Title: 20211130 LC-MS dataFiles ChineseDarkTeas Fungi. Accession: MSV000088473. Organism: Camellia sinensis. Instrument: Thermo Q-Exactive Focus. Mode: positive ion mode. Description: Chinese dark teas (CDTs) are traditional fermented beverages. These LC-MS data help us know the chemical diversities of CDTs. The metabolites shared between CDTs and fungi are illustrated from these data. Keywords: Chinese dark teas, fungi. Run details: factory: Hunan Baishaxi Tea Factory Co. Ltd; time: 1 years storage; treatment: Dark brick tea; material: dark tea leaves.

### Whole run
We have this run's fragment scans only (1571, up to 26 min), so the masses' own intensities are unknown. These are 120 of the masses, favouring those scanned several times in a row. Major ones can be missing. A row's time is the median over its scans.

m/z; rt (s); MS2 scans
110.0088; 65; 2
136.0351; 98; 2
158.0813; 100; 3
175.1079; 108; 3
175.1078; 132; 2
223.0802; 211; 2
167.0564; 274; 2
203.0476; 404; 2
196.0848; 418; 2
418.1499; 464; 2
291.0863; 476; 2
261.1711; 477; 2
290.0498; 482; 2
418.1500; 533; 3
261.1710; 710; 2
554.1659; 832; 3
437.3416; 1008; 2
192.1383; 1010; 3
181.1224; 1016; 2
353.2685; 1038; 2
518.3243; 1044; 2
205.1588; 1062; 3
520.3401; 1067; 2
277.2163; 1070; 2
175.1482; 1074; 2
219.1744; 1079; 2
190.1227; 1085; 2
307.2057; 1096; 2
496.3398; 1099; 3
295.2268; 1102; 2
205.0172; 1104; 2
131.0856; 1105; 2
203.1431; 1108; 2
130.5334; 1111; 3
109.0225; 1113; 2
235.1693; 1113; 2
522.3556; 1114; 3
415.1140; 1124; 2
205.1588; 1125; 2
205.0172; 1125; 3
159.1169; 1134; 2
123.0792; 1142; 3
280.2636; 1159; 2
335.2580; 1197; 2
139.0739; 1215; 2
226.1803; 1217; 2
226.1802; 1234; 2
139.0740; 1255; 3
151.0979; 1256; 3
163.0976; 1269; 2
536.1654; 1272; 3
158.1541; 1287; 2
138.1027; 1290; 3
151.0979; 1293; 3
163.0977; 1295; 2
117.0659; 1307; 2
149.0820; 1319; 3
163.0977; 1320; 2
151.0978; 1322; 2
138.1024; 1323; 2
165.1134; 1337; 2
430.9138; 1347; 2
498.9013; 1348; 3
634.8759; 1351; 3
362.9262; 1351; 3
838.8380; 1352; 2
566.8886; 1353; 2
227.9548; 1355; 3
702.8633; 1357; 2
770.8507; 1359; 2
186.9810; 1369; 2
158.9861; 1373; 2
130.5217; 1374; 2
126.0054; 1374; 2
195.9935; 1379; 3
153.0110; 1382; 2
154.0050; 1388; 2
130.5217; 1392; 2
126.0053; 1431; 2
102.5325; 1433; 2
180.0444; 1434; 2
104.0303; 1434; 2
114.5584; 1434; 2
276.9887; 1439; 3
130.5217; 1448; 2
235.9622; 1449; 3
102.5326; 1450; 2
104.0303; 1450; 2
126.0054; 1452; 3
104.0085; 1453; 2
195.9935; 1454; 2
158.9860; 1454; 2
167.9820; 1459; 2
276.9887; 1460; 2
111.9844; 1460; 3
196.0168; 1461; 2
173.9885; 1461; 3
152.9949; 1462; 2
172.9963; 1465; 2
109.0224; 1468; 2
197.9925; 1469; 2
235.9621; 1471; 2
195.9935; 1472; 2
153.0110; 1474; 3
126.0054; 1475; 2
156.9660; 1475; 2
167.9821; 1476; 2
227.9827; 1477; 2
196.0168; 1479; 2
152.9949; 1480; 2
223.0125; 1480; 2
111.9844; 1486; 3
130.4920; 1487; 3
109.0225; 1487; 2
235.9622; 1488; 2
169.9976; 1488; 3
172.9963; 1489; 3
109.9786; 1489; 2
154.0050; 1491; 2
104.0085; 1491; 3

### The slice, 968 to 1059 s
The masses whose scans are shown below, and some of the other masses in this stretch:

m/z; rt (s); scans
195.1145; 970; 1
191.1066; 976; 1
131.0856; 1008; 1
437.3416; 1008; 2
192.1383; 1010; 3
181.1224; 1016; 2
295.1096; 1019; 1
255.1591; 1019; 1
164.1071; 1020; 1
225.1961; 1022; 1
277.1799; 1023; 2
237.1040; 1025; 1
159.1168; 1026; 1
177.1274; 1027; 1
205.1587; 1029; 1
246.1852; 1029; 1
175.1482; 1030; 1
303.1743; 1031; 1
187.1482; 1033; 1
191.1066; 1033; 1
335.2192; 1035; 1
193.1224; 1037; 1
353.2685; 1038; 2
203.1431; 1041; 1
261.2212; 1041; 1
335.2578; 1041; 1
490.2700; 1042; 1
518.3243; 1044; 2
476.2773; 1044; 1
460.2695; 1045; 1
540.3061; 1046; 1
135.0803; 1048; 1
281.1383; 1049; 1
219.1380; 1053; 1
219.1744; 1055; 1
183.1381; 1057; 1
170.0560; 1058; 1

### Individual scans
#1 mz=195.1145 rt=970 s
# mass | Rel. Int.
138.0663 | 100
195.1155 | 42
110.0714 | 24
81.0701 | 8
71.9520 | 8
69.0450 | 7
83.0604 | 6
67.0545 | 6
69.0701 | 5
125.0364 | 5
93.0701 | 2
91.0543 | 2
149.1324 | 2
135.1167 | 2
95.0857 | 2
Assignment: Ion formula probably C8H20O3P+. The call may need more than this one scan.

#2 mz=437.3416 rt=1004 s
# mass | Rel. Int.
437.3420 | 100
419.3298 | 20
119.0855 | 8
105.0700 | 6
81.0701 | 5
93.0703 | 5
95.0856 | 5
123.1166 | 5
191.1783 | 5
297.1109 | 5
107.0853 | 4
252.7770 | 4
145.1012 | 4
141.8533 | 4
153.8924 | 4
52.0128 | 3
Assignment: Ion formula C30H45O2+; adduct and structure open.

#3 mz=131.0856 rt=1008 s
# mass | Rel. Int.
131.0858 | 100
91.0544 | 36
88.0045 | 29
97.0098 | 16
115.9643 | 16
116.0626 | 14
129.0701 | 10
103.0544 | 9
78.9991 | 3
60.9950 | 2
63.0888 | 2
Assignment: Ion formula probably C10H11+.

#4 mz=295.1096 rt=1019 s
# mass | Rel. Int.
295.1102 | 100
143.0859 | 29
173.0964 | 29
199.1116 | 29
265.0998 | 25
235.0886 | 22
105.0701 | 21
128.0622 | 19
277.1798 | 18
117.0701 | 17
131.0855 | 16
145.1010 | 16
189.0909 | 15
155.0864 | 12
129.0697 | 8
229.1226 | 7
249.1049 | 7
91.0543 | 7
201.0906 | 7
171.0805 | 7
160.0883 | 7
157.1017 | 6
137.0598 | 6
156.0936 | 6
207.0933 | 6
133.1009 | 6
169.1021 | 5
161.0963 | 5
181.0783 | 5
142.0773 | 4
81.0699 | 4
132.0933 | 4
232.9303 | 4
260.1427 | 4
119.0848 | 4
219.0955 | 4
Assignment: Ion formula probably C16H20ClO3+. Estimated probability 0.71.
Assigned peaks:
- m/z 295.1102 C16H20ClO3+ precursor
- m/z 265.0998 C15H18ClO2+ (loss of CH2O)
- m/z 249.1049 C15H18ClO+ (loss of CH2O2)
- m/z 235.0886 C14H16ClO+ (loss of C2H4O2)
- m/z 229.1226 C15H17O2+ (loss of CH3ClO)
- m/z 207.0933 C13H16Cl+ (loss of C3H4O3)
- m/z 201.0906 C13H13O2+ (loss of C3H7ClO)
- m/z 199.1116 C14H15O+ (loss of C2H5ClO2)
- m/z 189.0909 C12H13O2+
- m/z 181.0783 C11H14Cl+
- m/z 173.0964 C12H13O+
- m/z 171.0805 C12H11O+
- m/z 169.1021 C13H13+
- m/z 161.0963 C11H13O+
- m/z 160.0883 C11H12O+•
- m/z 157.1017 C12H13+
- m/z 156.0936 C12H12+•
- m/z 155.0864 C12H11+
- m/z 145.1010 C11H13+
- m/z 143.0859 C11H11+
- m/z 142.0773 C11H10+•
- m/z 137.0598 C8H9O2+
- m/z 133.1009 C10H13+
- m/z 132.0933 C10H12+•
- m/z 131.0855 C10H11+
- m/z 129.0697 C10H9+
- m/z 128.0622 C10H8+•
- m/z 119.0848 C9H11+
- m/z 117.0701 C9H9+
- m/z 105.0701 C8H9+
- m/z 91.0543 C7H7+
- m/z 81.0699 C6H9+

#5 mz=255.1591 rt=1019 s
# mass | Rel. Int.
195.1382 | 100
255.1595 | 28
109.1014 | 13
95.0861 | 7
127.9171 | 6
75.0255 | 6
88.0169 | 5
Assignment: Ion formula probably C14H23O4+. Estimated probability 0.81.
Assigned peaks:
- m/z 255.1595 C14H23O4+ precursor
- m/z 195.1382 C12H19O2+ (loss of C2H4O2)
- m/z 109.1014 C8H13+
- m/z 95.0861 C7H11+

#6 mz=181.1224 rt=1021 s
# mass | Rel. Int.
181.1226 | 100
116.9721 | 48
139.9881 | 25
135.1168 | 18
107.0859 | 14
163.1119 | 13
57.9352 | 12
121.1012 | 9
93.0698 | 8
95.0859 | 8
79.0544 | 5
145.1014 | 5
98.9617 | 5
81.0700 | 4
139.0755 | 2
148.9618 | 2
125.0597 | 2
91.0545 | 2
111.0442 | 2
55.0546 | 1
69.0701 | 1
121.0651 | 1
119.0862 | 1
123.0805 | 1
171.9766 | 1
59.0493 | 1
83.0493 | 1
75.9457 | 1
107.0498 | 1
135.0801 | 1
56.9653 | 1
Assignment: [M+H]+ of C11H16O2, probably Dihydroactinidiolide, CC1(C)CCCC2(C)OC(=O)C=C12.

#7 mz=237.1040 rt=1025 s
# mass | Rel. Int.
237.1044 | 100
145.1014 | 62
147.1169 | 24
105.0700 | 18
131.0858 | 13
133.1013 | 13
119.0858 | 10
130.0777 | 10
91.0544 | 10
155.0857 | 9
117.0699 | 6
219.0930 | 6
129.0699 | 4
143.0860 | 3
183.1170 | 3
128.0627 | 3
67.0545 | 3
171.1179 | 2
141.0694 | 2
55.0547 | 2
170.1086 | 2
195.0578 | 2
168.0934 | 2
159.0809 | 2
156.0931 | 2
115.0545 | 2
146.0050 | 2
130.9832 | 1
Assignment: Tentative formulas, best first: C14H18ClO+, score 0.66; C13H18O2P+, score 0.25. Under C14H18ClO+: assigned product ions: 219.0930 C14H16Cl+, 183.1170 C14H15+, 171.1179 C13H15+, 155.0857 C12H11+, 147.1169 C11H15+, 145.1014 C11H13+, 143.0860 C11H11+, 141.0694 C11H9+, 133.1013 C10H13+, 131.0858 C10H11+, 129.0699 C10H9+, 119.0858 C9H11+, 117.0699 C9H9+, 105.0700 C8H9+, 91.0544 C7H7+, 67.0545 C5H7+. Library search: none.

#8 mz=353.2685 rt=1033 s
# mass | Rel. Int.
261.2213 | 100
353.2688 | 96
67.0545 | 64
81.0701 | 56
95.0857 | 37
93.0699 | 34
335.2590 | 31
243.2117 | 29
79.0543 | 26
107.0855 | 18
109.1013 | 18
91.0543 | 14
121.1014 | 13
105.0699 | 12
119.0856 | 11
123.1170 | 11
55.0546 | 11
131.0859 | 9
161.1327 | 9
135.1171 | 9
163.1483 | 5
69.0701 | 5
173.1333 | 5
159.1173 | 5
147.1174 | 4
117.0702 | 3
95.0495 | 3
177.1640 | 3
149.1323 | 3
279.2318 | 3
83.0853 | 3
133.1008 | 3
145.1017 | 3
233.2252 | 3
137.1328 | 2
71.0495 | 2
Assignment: A weak lead: MG 18:3, C21H36O4, [M+H]+. Estimated probability 0.51.
Assigned peaks:
- m/z 353.2688 C21H37O4+ precursor
- m/z 335.2590 C21H35O3+ (loss of H2O)
- m/z 261.2213 C18H29O+ (loss of C3H8O3)
- m/z 243.2117 C18H27+
- m/z 173.1333 C13H17+
- m/z 163.1483 C12H19+
- m/z 161.1327 C12H17+
- m/z 159.1173 C12H15+
- m/z 135.1171 C10H15+
- m/z 131.0859 C10H11+
- m/z 123.1170 C9H15+
- m/z 121.1014 C9H13+
- m/z 119.0856 C9H11+
- m/z 109.1013 C8H13+
- m/z 107.0855 C8H11+
- m/z 105.0699 C8H9+
- m/z 95.0857 C7H11+
- m/z 93.0699 C7H9+
- m/z 91.0543 C7H7+
- m/z 81.0701 C6H9+
- m/z 79.0543 C6H7+
- m/z 69.0701 C5H9+
- m/z 67.0545 C5H7+
- m/z 55.0546 C4H7+

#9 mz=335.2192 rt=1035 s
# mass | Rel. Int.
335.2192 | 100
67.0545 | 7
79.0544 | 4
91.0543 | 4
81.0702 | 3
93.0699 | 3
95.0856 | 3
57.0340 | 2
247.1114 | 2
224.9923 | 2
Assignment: C18H32NaO4+; most likely C18H32O4 as [M+Na]+. No structure assigned. Estimated probability 0.79.
Assigned peaks:
- m/z 335.2192 C18H32NaO4+ precursor
- m/z 95.0856 C7H11+
- m/z 93.0699 C7H9+
- m/z 91.0543 C7H7+
- m/z 81.0702 C6H9+
- m/z 79.0544 C6H7+
- m/z 67.0545 C5H7+
- m/z 57.0340 C3H5O+

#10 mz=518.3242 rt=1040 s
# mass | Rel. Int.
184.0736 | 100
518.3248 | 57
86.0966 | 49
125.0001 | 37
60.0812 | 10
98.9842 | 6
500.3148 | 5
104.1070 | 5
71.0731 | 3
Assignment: LPC 18:3, C26H48NO7P, [M+H]+; lysophosphatidylcholine by its class-specific fragments.
Assigned peaks:
- m/z 518.3248 C26H49NO7P+ precursor
- m/z 500.3148 C26H47NO6P+ (loss of H2O)
- m/z 184.0736 C5H15NO4P+
- m/z 125.0001 C2H6O4P+
- m/z 104.1070 C5H14NO+
- m/z 98.9842 H4O4P+
- m/z 86.0966 C5H12N+
- m/z 60.0812 C3H10N+

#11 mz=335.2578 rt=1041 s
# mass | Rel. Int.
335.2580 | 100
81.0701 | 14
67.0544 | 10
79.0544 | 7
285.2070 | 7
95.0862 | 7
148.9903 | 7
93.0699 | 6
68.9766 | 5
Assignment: Appears at about the same time as scan 8, and the two masses fit one molecule, C21H36O4, as [M+H]+ there and [M+H-H2O]+ here. A weak lead: MG 18:3, C21H36O4, [M+H-H2O]+. Estimated probability 0.59.
Assigned peaks:
- m/z 335.2580 C21H35O3+ precursor
- m/z 95.0862 C7H11+
- m/z 93.0699 C7H9+
- m/z 81.0701 C6H9+
- m/z 79.0544 C6H7+
- m/z 67.0544 C5H7+

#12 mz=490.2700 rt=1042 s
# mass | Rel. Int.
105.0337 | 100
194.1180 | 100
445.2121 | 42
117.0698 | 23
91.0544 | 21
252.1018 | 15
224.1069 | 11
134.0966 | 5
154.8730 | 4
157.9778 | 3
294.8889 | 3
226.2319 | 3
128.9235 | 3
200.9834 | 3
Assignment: Ion formula probably C29H36N3O4+. Estimated probability 0.80.
Assigned peaks:
- m/z 445.2121 C27H29N2O4+ (loss of C2H7N)
- m/z 252.1018 C16H14NO2+
- m/z 224.1069 C15H14NO+
- m/z 194.1180 C11H16NO2+
- m/z 134.0966 C9H12N+
- m/z 117.0698 C9H9+
- m/z 105.0337 C7H5O+
- m/z 91.0544 C7H7+

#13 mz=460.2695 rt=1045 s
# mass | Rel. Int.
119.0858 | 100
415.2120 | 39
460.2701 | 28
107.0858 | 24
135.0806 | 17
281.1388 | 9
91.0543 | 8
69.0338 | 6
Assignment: Ion formula probably C26H38NO6+. A better scan would help confirm this. Estimated probability 0.73.
Assigned peaks:
- m/z 460.2701 C26H38NO6+ precursor
- m/z 415.2120 C24H31O6+ (loss of C2H7N)
- m/z 281.1388 C15H21O5+
- m/z 135.0806 C9H11O+
- m/z 119.0858 C9H11+
- m/z 107.0858 C8H11+
- m/z 91.0543 C7H7+
- m/z 69.0338 C4H5O+

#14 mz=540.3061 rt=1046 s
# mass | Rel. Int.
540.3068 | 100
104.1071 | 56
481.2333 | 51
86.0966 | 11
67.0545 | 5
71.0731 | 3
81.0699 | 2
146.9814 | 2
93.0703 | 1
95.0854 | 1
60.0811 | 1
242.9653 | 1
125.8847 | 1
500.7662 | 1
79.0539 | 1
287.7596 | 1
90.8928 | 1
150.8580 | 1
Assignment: Appears at about the same time as scan 10, and the two masses fit one molecule, C26H48NO7P, as [M+H]+ there and [M+Na]+ here. So this ion is probably C26H48NNaO7P+.
Assigned peaks:
- m/z 540.3068 C26H48NNaO7P+ precursor
- m/z 481.2333 C23H39NaO7P+ (loss of C3H9N)
- m/z 104.1071 C5H14NO+
- m/z 86.0966 C5H12N+
- m/z 67.0545 C5H7+

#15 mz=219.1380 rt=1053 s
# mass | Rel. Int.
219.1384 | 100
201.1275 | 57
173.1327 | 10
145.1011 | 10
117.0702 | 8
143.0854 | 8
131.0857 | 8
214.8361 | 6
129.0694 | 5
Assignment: [M+H]+ of C14H18O2; a weak lead is Pterosin B, Cc1cc2c(c(C)c1CCO)C(=O)C(C)C2 or something close to it. Estimated probability 0.61.
Ranked candidates for C14H18O2 [M+H]+:
- Pterosin B, Cc1cc2c(c(C)c1CCO)C(=O)C(C)C2, p=45%
- 5-ethyl-3-hydroxy-3,8-dimethyl-1,2-dihydroazulen-6-one, CCc1cc2c(c(C)cc1=O)CCC2(C)O, p=3%
- none of these, p=52%
Assigned peaks:
- m/z 219.1384 C14H19O2+ precursor
- m/z 201.1275 C14H17O+ (loss of H2O)
- m/z 173.1327 C13H17+ (loss of CH2O2)
- m/z 145.1011 C11H13+ (loss of C3H6O2)
- m/z 143.0854 C11H11+ (loss of C3H8O2)
- m/z 131.0857 C10H11+ (loss of C4H8O2)
- m/z 129.0694 C10H9+ (loss of C4H10O2)
- m/z 117.0702 C9H9+

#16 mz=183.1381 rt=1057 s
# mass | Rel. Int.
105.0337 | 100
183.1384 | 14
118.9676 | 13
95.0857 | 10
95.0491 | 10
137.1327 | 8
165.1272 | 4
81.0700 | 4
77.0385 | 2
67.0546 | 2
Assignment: Ion formula probably C11H19O2+. Some main peaks are unassigned, so the spectrum may be mixed.

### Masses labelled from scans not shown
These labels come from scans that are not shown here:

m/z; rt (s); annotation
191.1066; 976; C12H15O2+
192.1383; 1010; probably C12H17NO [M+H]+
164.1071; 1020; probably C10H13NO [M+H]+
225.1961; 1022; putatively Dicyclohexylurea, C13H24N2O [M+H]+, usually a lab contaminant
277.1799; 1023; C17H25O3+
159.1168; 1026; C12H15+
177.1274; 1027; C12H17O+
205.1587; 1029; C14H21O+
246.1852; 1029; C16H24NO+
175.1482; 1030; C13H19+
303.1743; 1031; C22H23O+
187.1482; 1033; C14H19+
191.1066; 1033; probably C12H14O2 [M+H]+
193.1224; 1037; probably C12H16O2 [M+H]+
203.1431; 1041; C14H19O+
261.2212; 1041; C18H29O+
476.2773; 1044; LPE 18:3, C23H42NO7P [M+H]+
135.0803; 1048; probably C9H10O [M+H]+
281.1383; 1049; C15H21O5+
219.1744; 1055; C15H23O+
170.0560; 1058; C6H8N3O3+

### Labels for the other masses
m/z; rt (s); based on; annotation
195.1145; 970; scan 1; tentatively C8H20O3P+
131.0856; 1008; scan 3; tentatively C10H11+
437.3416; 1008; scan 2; probably C30H45O2+
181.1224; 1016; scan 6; likely Dihydroactinidiolide, C11H16O2 [M+H]+
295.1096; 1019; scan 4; tentatively C16H20ClO3+
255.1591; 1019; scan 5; tentatively C14H23O4+
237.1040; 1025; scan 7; unassigned
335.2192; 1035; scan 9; probably C18H32O4 [M+Na]+
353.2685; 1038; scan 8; tentatively MG 18:3, C21H36O4 [M+H]+
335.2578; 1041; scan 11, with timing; probably [M+H-H2O]+ of the molecule that gives 353.2685 (tentatively MG 18:3)
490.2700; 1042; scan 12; tentatively C29H36N3O4+
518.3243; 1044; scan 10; LPC 18:3, C26H48NO7P [M+H]+
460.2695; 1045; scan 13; tentatively C26H38NO6+
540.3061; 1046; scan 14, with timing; probably [M+Na]+ of the molecule that gives 518.3243 (LPC 18:3)
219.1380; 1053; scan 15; tentatively Pterosin B or an isomer, C14H18O2 [M+H]+
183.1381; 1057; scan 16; tentatively C11H19O2+ (the spectrum may be mixed)

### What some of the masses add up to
- At 1038 s, 2 masses probably come from one molecule, tentatively MG 18:3 (C21H36O4): 353.2685 [M+H]+ and 335.2578 [M+H-H2O]+.
- At 1044 s, 2 masses probably come from one molecule, LPC 18:3 (C26H48NO7P): 518.3243 [M+H]+ and 540.3061 [M+Na]+.